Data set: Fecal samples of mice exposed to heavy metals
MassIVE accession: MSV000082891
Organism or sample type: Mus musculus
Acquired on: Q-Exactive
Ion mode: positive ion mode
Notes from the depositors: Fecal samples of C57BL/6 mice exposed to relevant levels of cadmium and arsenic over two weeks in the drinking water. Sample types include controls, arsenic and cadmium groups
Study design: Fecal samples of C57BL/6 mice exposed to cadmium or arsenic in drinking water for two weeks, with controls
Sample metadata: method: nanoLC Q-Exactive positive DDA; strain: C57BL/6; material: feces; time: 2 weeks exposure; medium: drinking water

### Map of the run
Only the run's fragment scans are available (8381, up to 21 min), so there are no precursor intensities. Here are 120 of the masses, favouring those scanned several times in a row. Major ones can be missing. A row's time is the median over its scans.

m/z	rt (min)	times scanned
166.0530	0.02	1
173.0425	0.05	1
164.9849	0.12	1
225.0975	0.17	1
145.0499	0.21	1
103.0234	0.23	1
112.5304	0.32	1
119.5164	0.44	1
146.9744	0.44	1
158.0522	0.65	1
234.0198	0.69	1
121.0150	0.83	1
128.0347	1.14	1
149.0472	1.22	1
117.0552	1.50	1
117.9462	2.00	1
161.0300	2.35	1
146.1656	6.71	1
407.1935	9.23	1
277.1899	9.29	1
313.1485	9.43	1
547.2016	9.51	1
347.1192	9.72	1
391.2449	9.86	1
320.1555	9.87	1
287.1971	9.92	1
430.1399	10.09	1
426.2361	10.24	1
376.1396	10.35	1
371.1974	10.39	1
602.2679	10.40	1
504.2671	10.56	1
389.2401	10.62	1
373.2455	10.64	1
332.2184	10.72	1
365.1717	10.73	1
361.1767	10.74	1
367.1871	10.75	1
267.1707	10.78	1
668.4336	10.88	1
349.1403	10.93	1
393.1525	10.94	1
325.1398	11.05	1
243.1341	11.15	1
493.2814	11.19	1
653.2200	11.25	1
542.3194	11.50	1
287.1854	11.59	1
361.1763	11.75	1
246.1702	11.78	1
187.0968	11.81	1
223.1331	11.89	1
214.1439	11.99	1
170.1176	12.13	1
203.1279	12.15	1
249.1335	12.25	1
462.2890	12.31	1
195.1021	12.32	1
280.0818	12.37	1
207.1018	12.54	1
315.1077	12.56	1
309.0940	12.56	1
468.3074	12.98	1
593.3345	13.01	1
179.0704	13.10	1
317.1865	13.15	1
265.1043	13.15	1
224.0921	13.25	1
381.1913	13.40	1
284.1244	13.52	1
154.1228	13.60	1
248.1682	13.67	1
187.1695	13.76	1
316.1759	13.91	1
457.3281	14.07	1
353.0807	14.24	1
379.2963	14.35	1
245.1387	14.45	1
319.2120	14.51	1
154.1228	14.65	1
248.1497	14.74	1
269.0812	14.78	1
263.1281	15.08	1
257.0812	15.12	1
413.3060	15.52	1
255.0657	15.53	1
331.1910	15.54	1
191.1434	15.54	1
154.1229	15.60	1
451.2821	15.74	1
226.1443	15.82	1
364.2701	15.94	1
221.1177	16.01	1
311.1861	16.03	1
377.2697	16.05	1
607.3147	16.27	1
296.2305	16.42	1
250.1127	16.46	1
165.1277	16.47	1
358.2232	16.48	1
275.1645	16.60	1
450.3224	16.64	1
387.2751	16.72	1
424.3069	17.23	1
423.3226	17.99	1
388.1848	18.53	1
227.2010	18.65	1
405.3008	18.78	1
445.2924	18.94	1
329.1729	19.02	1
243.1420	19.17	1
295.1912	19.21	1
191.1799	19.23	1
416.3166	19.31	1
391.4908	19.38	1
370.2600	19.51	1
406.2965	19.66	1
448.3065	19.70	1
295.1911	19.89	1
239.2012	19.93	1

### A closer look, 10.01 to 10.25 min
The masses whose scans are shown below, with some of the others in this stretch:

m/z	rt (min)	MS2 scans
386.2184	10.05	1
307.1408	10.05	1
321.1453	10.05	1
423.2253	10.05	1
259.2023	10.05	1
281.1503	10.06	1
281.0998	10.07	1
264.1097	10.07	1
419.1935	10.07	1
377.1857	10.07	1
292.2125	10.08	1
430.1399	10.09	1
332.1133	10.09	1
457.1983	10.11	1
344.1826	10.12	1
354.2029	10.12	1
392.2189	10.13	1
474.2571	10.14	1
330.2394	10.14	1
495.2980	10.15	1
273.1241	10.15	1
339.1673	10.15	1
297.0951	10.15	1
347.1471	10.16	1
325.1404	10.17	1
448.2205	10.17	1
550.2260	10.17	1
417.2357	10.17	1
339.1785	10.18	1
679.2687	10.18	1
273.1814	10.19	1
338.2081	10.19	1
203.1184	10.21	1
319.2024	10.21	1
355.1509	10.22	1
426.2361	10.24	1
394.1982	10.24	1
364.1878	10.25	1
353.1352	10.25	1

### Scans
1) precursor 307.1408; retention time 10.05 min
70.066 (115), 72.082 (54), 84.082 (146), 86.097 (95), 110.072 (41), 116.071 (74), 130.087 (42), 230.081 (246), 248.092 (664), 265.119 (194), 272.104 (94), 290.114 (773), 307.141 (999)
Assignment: Formula only (level 4): C14H18N4O4, [M+H]+.
Peak assignments:
  70.066 C4H8N+
  72.082 C4H10N+
  84.082 C5H10N+
  86.097 C5H12N+
  110.072 C5H8N3+ (loss of C9H11NO4)
  116.071 C5H10NO2+ (loss of C9H9N3O2)
  130.087 C6H12NO2+ (loss of C8H7N3O2)
  248.092 C13H14NO4+ (loss of CH5N3)
  265.119 C13H17N2O4+ (loss of CH2N2)
  272.104 C14H14N3O3+ (loss of H2O + NH3)
  290.114 C14H16N3O4+ (loss of NH3)
  307.141 C14H19N4O4+ (precursor)

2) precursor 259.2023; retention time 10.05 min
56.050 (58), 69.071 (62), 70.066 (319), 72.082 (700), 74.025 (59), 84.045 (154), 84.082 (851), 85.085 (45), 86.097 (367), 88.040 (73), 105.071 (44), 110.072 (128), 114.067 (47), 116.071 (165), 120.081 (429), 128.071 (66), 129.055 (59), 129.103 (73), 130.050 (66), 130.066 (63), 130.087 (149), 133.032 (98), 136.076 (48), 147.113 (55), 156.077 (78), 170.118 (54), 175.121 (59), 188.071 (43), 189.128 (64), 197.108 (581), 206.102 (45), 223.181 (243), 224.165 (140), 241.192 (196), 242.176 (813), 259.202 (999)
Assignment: Likely formula C13H26N2O3 ([M+H]+, ion C13H27N2O3+). Estimated probability 0.97.
Peak assignments:
  56.050 C3H6N+
  69.071 C5H9+ (loss of C8H18N2O3)
  70.066 C4H8N+ (loss of C9H19NO3)
  72.082 C4H10N+ (loss of C9H17NO3)
  74.025 C2H4NO2+ (loss of C11H23NO)
  84.045 C4H6NO+ (loss of C9H21NO2)
  84.082 C5H10N+ (loss of C8H17NO3)
  86.097 C5H12N+ (loss of C8H15NO3)
  88.040 C3H6NO2+ (loss of C10H21NO)
  105.071 C8H9+
  116.071 C5H10NO2+ (loss of C8H17NO)
  120.081 C8H10N+
  128.071 C6H10NO2+ (loss of C7H17NO)
  129.055 C6H9O3+ (loss of C7H18N2)
  129.103 C6H13N2O+ (loss of C7H14O2)
  130.050 C5H8NO3+ (loss of C8H19N)
  130.066 C9H8N+
  130.087 C6H12NO2+ (loss of C7H15NO)
  136.076 C8H10NO+
  147.113 C6H15N2O2+ (loss of C7H12O)
  170.118 C9H16NO2+ (loss of C4H11NO)
  223.181 C13H23N2O+ (loss of 2 H2O)
  224.165 C13H22NO2+ (loss of H2O + NH3)
  241.192 C13H25N2O2+ (loss of H2O)
  242.176 C13H24NO3+ (loss of NH3)
  259.202 C13H27N2O3+ (precursor)
Candidates for C13H26N2O3 [M+H]+, with the chance of each:
  NCCCCNC(=O)CCCCCCCC(=O)O (in silico) (0.15)
  something else (0.85)

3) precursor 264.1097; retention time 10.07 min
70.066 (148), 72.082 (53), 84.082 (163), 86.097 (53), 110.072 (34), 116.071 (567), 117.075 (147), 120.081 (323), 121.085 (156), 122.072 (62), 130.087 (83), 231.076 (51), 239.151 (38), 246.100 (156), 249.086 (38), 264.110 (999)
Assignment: C11H14N5O3+ fits the precursor's mass; [M+H]+ of C11H13N5O3. Structure not assigned.
Peak assignments:
  70.066 C4H8N+ (loss of C7H6N4O3)
  72.082 C4H10N+ (loss of C7H4N4O3)
  84.082 C5H10N+ (loss of C6H4N4O3)
  110.072 C5H8N3+ (loss of C6H6N2O3)
  116.071 C5H10NO2+ (loss of C6H4N4O)
  120.081 C8H10N+ (loss of C3H4N4O3)
  122.072 C6H8N3+ (loss of C5H6N2O3)
  246.100 C11H12N5O2+ (loss of H2O)
  264.110 C11H14N5O3+ (precursor)

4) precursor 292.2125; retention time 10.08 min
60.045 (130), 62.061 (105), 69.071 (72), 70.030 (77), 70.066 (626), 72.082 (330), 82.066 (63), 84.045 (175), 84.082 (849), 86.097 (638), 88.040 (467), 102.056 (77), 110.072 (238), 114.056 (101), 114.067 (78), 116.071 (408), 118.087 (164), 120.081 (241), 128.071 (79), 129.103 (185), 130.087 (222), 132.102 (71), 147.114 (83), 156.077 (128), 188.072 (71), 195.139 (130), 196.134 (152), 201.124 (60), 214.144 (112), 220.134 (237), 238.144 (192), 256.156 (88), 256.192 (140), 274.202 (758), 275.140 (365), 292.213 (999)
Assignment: Likely formula C14H29NO5 ([M+H]+, ion C14H30NO5+). Estimated probability 0.82.
Peak assignments:
  60.045 C2H6NO+
  62.061 C2H8NO+
  69.071 C5H9+
  70.030 C3H4NO+
  70.066 C4H8N+
  72.082 C4H10N+
  82.066 C5H8N+
  84.045 C4H6NO+
  84.082 C5H10N+
  86.097 C5H12N+
  88.040 C3H6NO2+
  102.056 C4H8NO2+ (loss of C10H22O3)
  114.056 C5H8NO2+
  116.071 C5H10NO2+ (loss of C9H20O3)
  118.087 C5H12NO2+ (loss of C9H18O3)
  120.081 C8H10N+
  128.071 C6H10NO2+
  130.087 C6H12NO2+ (loss of C8H18O3)
  132.102 C6H14NO2+ (loss of C8H16O3)
  195.139 C12H19O2+
  196.134 C11H18NO2+
  214.144 C11H20NO3+
  256.192 C14H26NO3+ (loss of 2 H2O)
  274.202 C14H28NO4+ (loss of H2O)
  292.213 C14H30NO5+ (precursor)

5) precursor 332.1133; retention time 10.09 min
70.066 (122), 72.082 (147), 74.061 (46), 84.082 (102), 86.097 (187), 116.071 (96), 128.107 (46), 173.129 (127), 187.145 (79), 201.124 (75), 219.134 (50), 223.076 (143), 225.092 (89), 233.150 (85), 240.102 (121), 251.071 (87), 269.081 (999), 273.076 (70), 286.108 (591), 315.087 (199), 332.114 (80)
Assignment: The ion is C17H18NO6+. Estimated probability 0.99. Class: Carboxylic acids and derivatives.
Peak assignments:
  70.066 C4H8N+
  72.082 C4H10N+
  74.061 C3H8NO+
  84.082 C5H10N+
  86.097 C5H12N+
  116.071 C5H10NO2+
  223.076 C15H11O2+ (loss of C2H7NO4)
  225.092 C15H13O2+ (loss of C2H5NO4)
  240.102 C15H14NO2+ (loss of C2H4O4)
  251.071 C16H11O3+
  269.081 C16H13O4+ (loss of CH5NO2)
  273.076 C15H13O5+ (loss of C2H5NO)
  286.108 C16H16NO4+ (loss of CH2O2)
  315.087 C17H15O6+ (loss of NH3)
  332.114 C17H18NO6+ (precursor)

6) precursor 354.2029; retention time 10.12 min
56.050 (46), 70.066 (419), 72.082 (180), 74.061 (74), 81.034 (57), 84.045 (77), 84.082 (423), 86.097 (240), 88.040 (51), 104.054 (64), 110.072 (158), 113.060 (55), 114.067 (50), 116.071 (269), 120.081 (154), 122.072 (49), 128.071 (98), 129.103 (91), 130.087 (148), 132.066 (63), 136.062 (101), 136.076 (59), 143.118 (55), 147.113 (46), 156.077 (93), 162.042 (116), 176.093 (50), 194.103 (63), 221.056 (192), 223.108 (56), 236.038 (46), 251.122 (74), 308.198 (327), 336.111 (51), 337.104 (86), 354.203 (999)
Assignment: Ion formula probably C17H28N3O5+. Another ion of the same compound would help confirm this. Estimated probability 0.64.
Peak assignments:
  56.050 C3H6N+
  70.066 C4H8N+
  72.082 C4H10N+
  74.061 C3H8NO+
  81.034 C5H5O+
  84.045 C4H6NO+
  84.082 C5H10N+
  86.097 C5H12N+
  88.040 C3H6NO2+
  110.072 C5H8N3+
  113.060 C6H9O2+
  114.067 C4H8N3O+
  116.071 C5H10NO2+
  120.081 C8H10N+
  122.072 C6H8N3+
  128.071 C6H10NO2+
  129.103 C6H13N2O+
  130.087 C6H12NO2+
  132.066 C5H10NO3+
  136.076 C8H10NO+
  143.118 C7H15N2O+
  147.113 C6H15N2O2+
  156.077 C6H10N3O2+ (loss of C11H18O3)
  176.093 C7H14NO4+ (loss of C10H14N2O)
  194.103 C7H16NO5+ (loss of C10H12N2)
  223.108 C11H15N2O3+ (loss of C6H13NO2)
  308.198 C16H26N3O3+ (loss of CH2O2)
  354.203 C17H28N3O5+ (precursor)

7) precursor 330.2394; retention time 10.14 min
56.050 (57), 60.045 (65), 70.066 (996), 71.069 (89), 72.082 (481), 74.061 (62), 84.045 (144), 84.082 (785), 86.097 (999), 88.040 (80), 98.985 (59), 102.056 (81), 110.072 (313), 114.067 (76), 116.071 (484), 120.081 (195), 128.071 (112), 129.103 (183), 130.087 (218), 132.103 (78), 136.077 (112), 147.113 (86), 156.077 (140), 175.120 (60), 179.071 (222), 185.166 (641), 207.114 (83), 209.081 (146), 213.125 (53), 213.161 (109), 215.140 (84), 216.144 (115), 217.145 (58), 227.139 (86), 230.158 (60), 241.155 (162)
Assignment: The ion is C16H32N3O4+. Another ion of the same compound would help confirm this. Estimated probability 0.92.
Peak assignments:
  56.050 C3H6N+
  60.045 C2H6NO+
  70.066 C4H8N+
  72.082 C4H10N+
  74.061 C3H8NO+
  84.045 C4H6NO+
  84.082 C5H10N+
  86.097 C5H12N+
  88.040 C3H6NO2+
  102.056 C4H8NO2+
  110.072 C5H8N3+
  114.067 C4H8N3O+
  116.071 C5H10NO2+
  120.081 C8H10N+
  128.071 C6H10NO2+
  129.103 C6H13N2O+
  130.087 C6H12NO2+
  132.103 C6H14NO2+ (loss of C10H18N2O2)
  136.077 C8H10NO+
  147.113 C6H15N2O2+ (loss of C10H17NO2)
  156.077 C6H10N3O2+ (loss of C10H22O2)
  179.071 C10H11O3+
  185.166 C10H21N2O+ (loss of C6H11NO3)
  213.125 C10H17N2O3+ (loss of C6H15NO)
  213.161 C11H21N2O2+ (loss of C5H11NO2)
  215.140 C10H19N2O3+ (loss of C6H13NO)
  217.145 C11H21O4+ (loss of C5H11N3)
  227.139 C11H19N2O3+ (loss of C5H13NO)
  241.155 C12H21N2O3+ (loss of C4H11NO)

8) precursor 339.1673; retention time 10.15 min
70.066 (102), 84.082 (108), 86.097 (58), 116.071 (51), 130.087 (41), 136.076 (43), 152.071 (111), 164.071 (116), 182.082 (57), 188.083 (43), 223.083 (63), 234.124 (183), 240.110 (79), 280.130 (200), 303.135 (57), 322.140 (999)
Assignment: The ion is C15H23N4O5+. Estimated probability 0.99. Class: Carboxylic acids and derivatives.
Peak assignments:
  70.066 C4H8N+
  84.082 C5H10N+
  86.097 C5H12N+
  116.071 C5H10NO2+
  130.087 C6H12NO2+
  136.076 C8H10NO+
  152.071 C8H10NO2+ (loss of C7H13N3O3)
  164.071 C9H10NO2+ (loss of C6H13N3O3)
  182.082 C9H12NO3+ (loss of C6H11N3O2)
  188.083 C10H10N3O+ (loss of C5H13NO4)
  223.083 C9H11N4O3+ (loss of C6H12O2)
  234.124 C12H16N3O2+ (loss of C3H7NO3)
  280.130 C13H18N3O4+ (loss of C2H5NO)
  322.140 C15H20N3O5+ (loss of NH3)

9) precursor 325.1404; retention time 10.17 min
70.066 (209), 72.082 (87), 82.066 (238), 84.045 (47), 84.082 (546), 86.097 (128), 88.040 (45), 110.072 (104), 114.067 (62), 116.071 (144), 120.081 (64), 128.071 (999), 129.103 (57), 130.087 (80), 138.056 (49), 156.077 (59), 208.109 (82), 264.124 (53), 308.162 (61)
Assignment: Likely formula C15H20N2O6 ([M+H]+, ion C15H21N2O6+). Estimated probability 0.79.
Peak assignments:
  70.066 C4H8N+
  72.082 C4H10N+
  82.066 C5H8N+
  84.045 C4H6NO+
  84.082 C5H10N+
  86.097 C5H12N+
  88.040 C3H6NO2+
  116.071 C5H10NO2+
  120.081 C8H10N+
  128.071 C6H10NO2+ (loss of C9H11NO4)
  129.103 C6H13N2O+ (loss of C9H8O5)
  130.087 C6H12NO2+ (loss of C9H9NO4)
  138.056 C7H8NO2+ (loss of C8H13NO4)
  264.124 C14H18NO4+ (loss of CH3NO2)

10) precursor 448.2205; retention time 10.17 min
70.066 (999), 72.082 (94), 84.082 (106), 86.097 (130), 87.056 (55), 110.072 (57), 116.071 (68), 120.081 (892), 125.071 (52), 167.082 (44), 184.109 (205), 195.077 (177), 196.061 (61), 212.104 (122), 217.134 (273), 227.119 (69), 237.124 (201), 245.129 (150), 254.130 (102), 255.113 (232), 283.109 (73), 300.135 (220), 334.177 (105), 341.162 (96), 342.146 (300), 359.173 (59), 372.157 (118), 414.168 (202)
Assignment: Likely formula C21H29N5O6 ([M+H]+, ion C21H30N5O6+). Estimated probability 0.90. Class: Polypeptides.
Peak assignments:
  70.066 C4H8N+
  72.082 C4H10N+
  84.082 C5H10N+
  86.097 C5H12N+
  87.056 C3H7N2O+
  110.072 C5H8N3+
  116.071 C5H10NO2+
  120.081 C8H10N+
  125.071 C6H9N2O+
  167.082 C8H11N2O2+
  184.109 C8H14N3O2+
  195.077 C9H11N2O3+
  196.061 C9H10NO4+
  212.104 C9H14N3O3+
  217.134 C13H17N2O+
  227.119 C14H15N2O+
  237.124 C12H17N2O3+
  245.129 C14H17N2O2+
  254.130 C15H16N3O+ (loss of C6H14N2O5)
  255.113 C15H15N2O2+ (loss of C6H15N3O4)
  283.109 C16H15N2O3+ (loss of C5H15N3O3)
  300.135 C16H18N3O3+ (loss of C5H12N2O3)
  334.177 C17H24N3O4+ (loss of C4H6N2O2)
  341.162 C18H21N4O3+ (loss of C3H9NO3)
  342.146 C18H20N3O4+ (loss of C3H10N2O2)
  359.173 C18H23N4O4+ (loss of C3H7NO2)
  372.157 C19H22N3O5+ (loss of C2H8N2O)
Candidates for C21H29N5O6 [M+H]+, with the chance of each:
  CC(NC(=O)C(Cc1ccccc1)NC(=O)C1CCCN1C(=O)C(N)CC(N)=O)C(=O)O (in silico) (0.14)
  something else (0.86)

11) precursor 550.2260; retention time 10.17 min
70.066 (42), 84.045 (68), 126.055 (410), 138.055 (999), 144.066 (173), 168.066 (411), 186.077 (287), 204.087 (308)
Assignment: The ion is C22H36N3O13+. Estimated probability 1.00. Class: Organooxygen compounds.
Peak assignments:
  70.066 C4H8N+
  84.045 C4H6NO+
  126.055 C6H8NO2+
  138.055 C7H8NO2+
  144.066 C6H10NO3+
  168.066 C8H10NO3+
  186.077 C8H12NO4+
  204.087 C8H14NO5+

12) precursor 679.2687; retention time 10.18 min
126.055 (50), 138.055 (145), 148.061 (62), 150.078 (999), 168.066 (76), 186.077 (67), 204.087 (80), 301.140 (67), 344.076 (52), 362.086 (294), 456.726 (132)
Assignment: Likely formula C27H42N4O16 ([M+H]+, ion C27H43N4O16+). Estimated probability 0.90. Class: Carboxylic acids and derivatives.
Peak assignments:
  126.055 C6H8NO2+
  138.055 C7H8NO2+
  148.061 C5H10NO4+
  150.078 C5H12NO4+
  168.066 C8H10NO3+
  186.077 C8H12NO4+
  204.087 C8H14NO5+
  301.140 C13H21N2O6+

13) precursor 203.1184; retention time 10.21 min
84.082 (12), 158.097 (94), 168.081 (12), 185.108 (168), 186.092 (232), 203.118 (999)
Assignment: The ion is C12H15N2O+. Estimated probability 0.99.
Peak assignments:
  84.082 C5H10N+ (loss of C7H5NO)
  158.097 C11H12N+ (loss of CH3NO)
  168.081 C12H10N+ (loss of H2O + NH3)
  185.108 C12H13N2+ (loss of H2O)
  186.092 C12H12NO+ (loss of NH3)
  203.118 C12H15N2O+ (precursor)

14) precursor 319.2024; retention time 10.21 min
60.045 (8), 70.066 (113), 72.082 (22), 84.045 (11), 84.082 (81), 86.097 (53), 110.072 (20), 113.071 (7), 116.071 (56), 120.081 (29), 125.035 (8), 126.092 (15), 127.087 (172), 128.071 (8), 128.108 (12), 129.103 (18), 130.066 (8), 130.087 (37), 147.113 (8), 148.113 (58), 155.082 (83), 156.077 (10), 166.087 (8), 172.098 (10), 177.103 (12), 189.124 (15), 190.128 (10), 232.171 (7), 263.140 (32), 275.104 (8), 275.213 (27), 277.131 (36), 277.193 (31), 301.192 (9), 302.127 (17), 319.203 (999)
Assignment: Formula C18H26N2O3 ([M+H]+), rings plus double bonds: 7. No structure assigned.
Peak assignments:
  60.045 C2H6NO+
  70.066 C4H8N+
  72.082 C4H10N+
  84.045 C4H6NO+
  84.082 C5H10N+
  86.097 C5H12N+
  113.071 C5H9N2O+
  116.071 C5H10NO2+
  120.081 C8H10N+ (loss of C10H17NO3)
  125.035 C5H5N2O2+ (loss of C13H22O)
  126.092 C7H12NO+ (loss of C11H15NO2)
  127.087 C6H11N2O+ (loss of C12H16O2)
  128.071 C6H10NO2+ (loss of C12H17NO)
  128.108 C7H14NO+ (loss of C11H13NO2)
  129.103 C6H13N2O+ (loss of C12H14O2)
  130.066 C9H8N+ (loss of C9H19NO3)
  130.087 C6H12NO2+ (loss of C12H15NO)
  147.113 C6H15N2O2+ (loss of C12H12O)
  148.113 C10H14N+ (loss of C8H13NO3)
  155.082 C7H11N2O2+ (loss of C11H16O)
  166.087 C9H12NO2+ (loss of C9H15NO)
  172.098 C8H14NO3+ (loss of C10H13N)
  177.103 C10H13N2O+ (loss of C8H14O2)
  189.124 C8H17N2O3+ (loss of C10H10)
  232.171 C15H22NO+ (loss of C3H5NO2)
  263.140 C14H19N2O3+ (loss of C4H8)
  275.213 C17H27N2O+ (loss of CO2)
  277.193 C16H25N2O2+ (loss of C2H2O)
  301.192 C18H25N2O2+ (loss of H2O)
  319.203 C18H27N2O3+ (precursor)

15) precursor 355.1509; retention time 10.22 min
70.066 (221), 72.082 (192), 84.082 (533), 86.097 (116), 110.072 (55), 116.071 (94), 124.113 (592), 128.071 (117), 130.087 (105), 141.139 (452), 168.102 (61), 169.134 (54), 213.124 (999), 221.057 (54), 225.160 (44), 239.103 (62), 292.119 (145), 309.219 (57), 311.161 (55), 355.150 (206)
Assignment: Ion formula probably C16H23N2O7+. Another ion of the same compound would help confirm this. Estimated probability 0.67.
Peak assignments:
  70.066 C4H8N+
  72.082 C4H10N+
  84.082 C5H10N+
  86.097 C5H12N+
  116.071 C5H10NO2+
  124.113 C8H14N+
  128.071 C6H10NO2+
  130.087 C6H12NO2+
  141.139 C8H17N2+
  168.102 C9H14NO2+ (loss of C7H9NO5)
  169.134 C9H17N2O+ (loss of C7H6O6)
  213.124 C10H17N2O3+ (loss of C6H6O4)
  221.057 C10H9N2O4+ (loss of C6H14O3)
  225.160 C12H21N2O2+ (loss of C4H2O5)
  239.103 C11H15N2O4+ (loss of C5H8O3)
  292.119 C15H18NO5+ (loss of CH5NO2)
  311.161 C15H23N2O5+ (loss of CO2)
  355.150 C16H23N2O7+ (precursor)

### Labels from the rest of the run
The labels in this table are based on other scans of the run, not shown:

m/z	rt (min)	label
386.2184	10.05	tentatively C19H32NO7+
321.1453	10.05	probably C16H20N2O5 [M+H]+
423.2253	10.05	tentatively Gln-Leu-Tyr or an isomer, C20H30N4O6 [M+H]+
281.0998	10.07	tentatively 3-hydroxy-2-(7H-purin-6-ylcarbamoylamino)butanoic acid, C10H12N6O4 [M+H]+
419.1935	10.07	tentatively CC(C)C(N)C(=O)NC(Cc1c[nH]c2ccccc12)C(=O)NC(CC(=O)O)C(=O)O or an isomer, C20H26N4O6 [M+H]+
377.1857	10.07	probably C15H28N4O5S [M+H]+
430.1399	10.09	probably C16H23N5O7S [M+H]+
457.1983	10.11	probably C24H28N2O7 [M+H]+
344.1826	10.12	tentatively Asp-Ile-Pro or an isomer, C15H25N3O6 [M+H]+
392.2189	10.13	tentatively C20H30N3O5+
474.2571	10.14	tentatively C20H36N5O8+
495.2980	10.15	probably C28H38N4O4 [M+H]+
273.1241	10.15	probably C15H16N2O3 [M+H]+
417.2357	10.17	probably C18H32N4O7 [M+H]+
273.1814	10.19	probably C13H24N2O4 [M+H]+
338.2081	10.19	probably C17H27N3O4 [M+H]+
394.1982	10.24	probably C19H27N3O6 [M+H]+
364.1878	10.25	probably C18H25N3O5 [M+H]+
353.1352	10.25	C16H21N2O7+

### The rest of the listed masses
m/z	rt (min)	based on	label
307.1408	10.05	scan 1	probably C14H18N4O4 [M+H]+
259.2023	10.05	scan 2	probably C13H26N2O3 [M+H]+
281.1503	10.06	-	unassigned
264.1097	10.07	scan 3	probably C11H13N5O3 [M+H]+
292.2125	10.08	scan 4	probably C14H29NO5 [M+H]+
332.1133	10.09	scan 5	C17H18NO6+
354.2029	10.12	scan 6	tentatively C17H28N3O5+
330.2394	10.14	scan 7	probably C16H32N3O4+
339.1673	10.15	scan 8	C15H23N4O5+
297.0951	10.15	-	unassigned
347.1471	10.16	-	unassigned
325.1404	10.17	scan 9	probably C15H20N2O6 [M+H]+
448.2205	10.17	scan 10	probably C21H29N5O6 [M+H]+
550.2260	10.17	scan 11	C22H36N3O13+
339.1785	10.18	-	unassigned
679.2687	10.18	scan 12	probably C27H42N4O16 [M+H]+
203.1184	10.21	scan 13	C12H15N2O+
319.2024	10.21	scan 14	probably C18H26N2O3 [M+H]+
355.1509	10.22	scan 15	tentatively C16H23N2O7+
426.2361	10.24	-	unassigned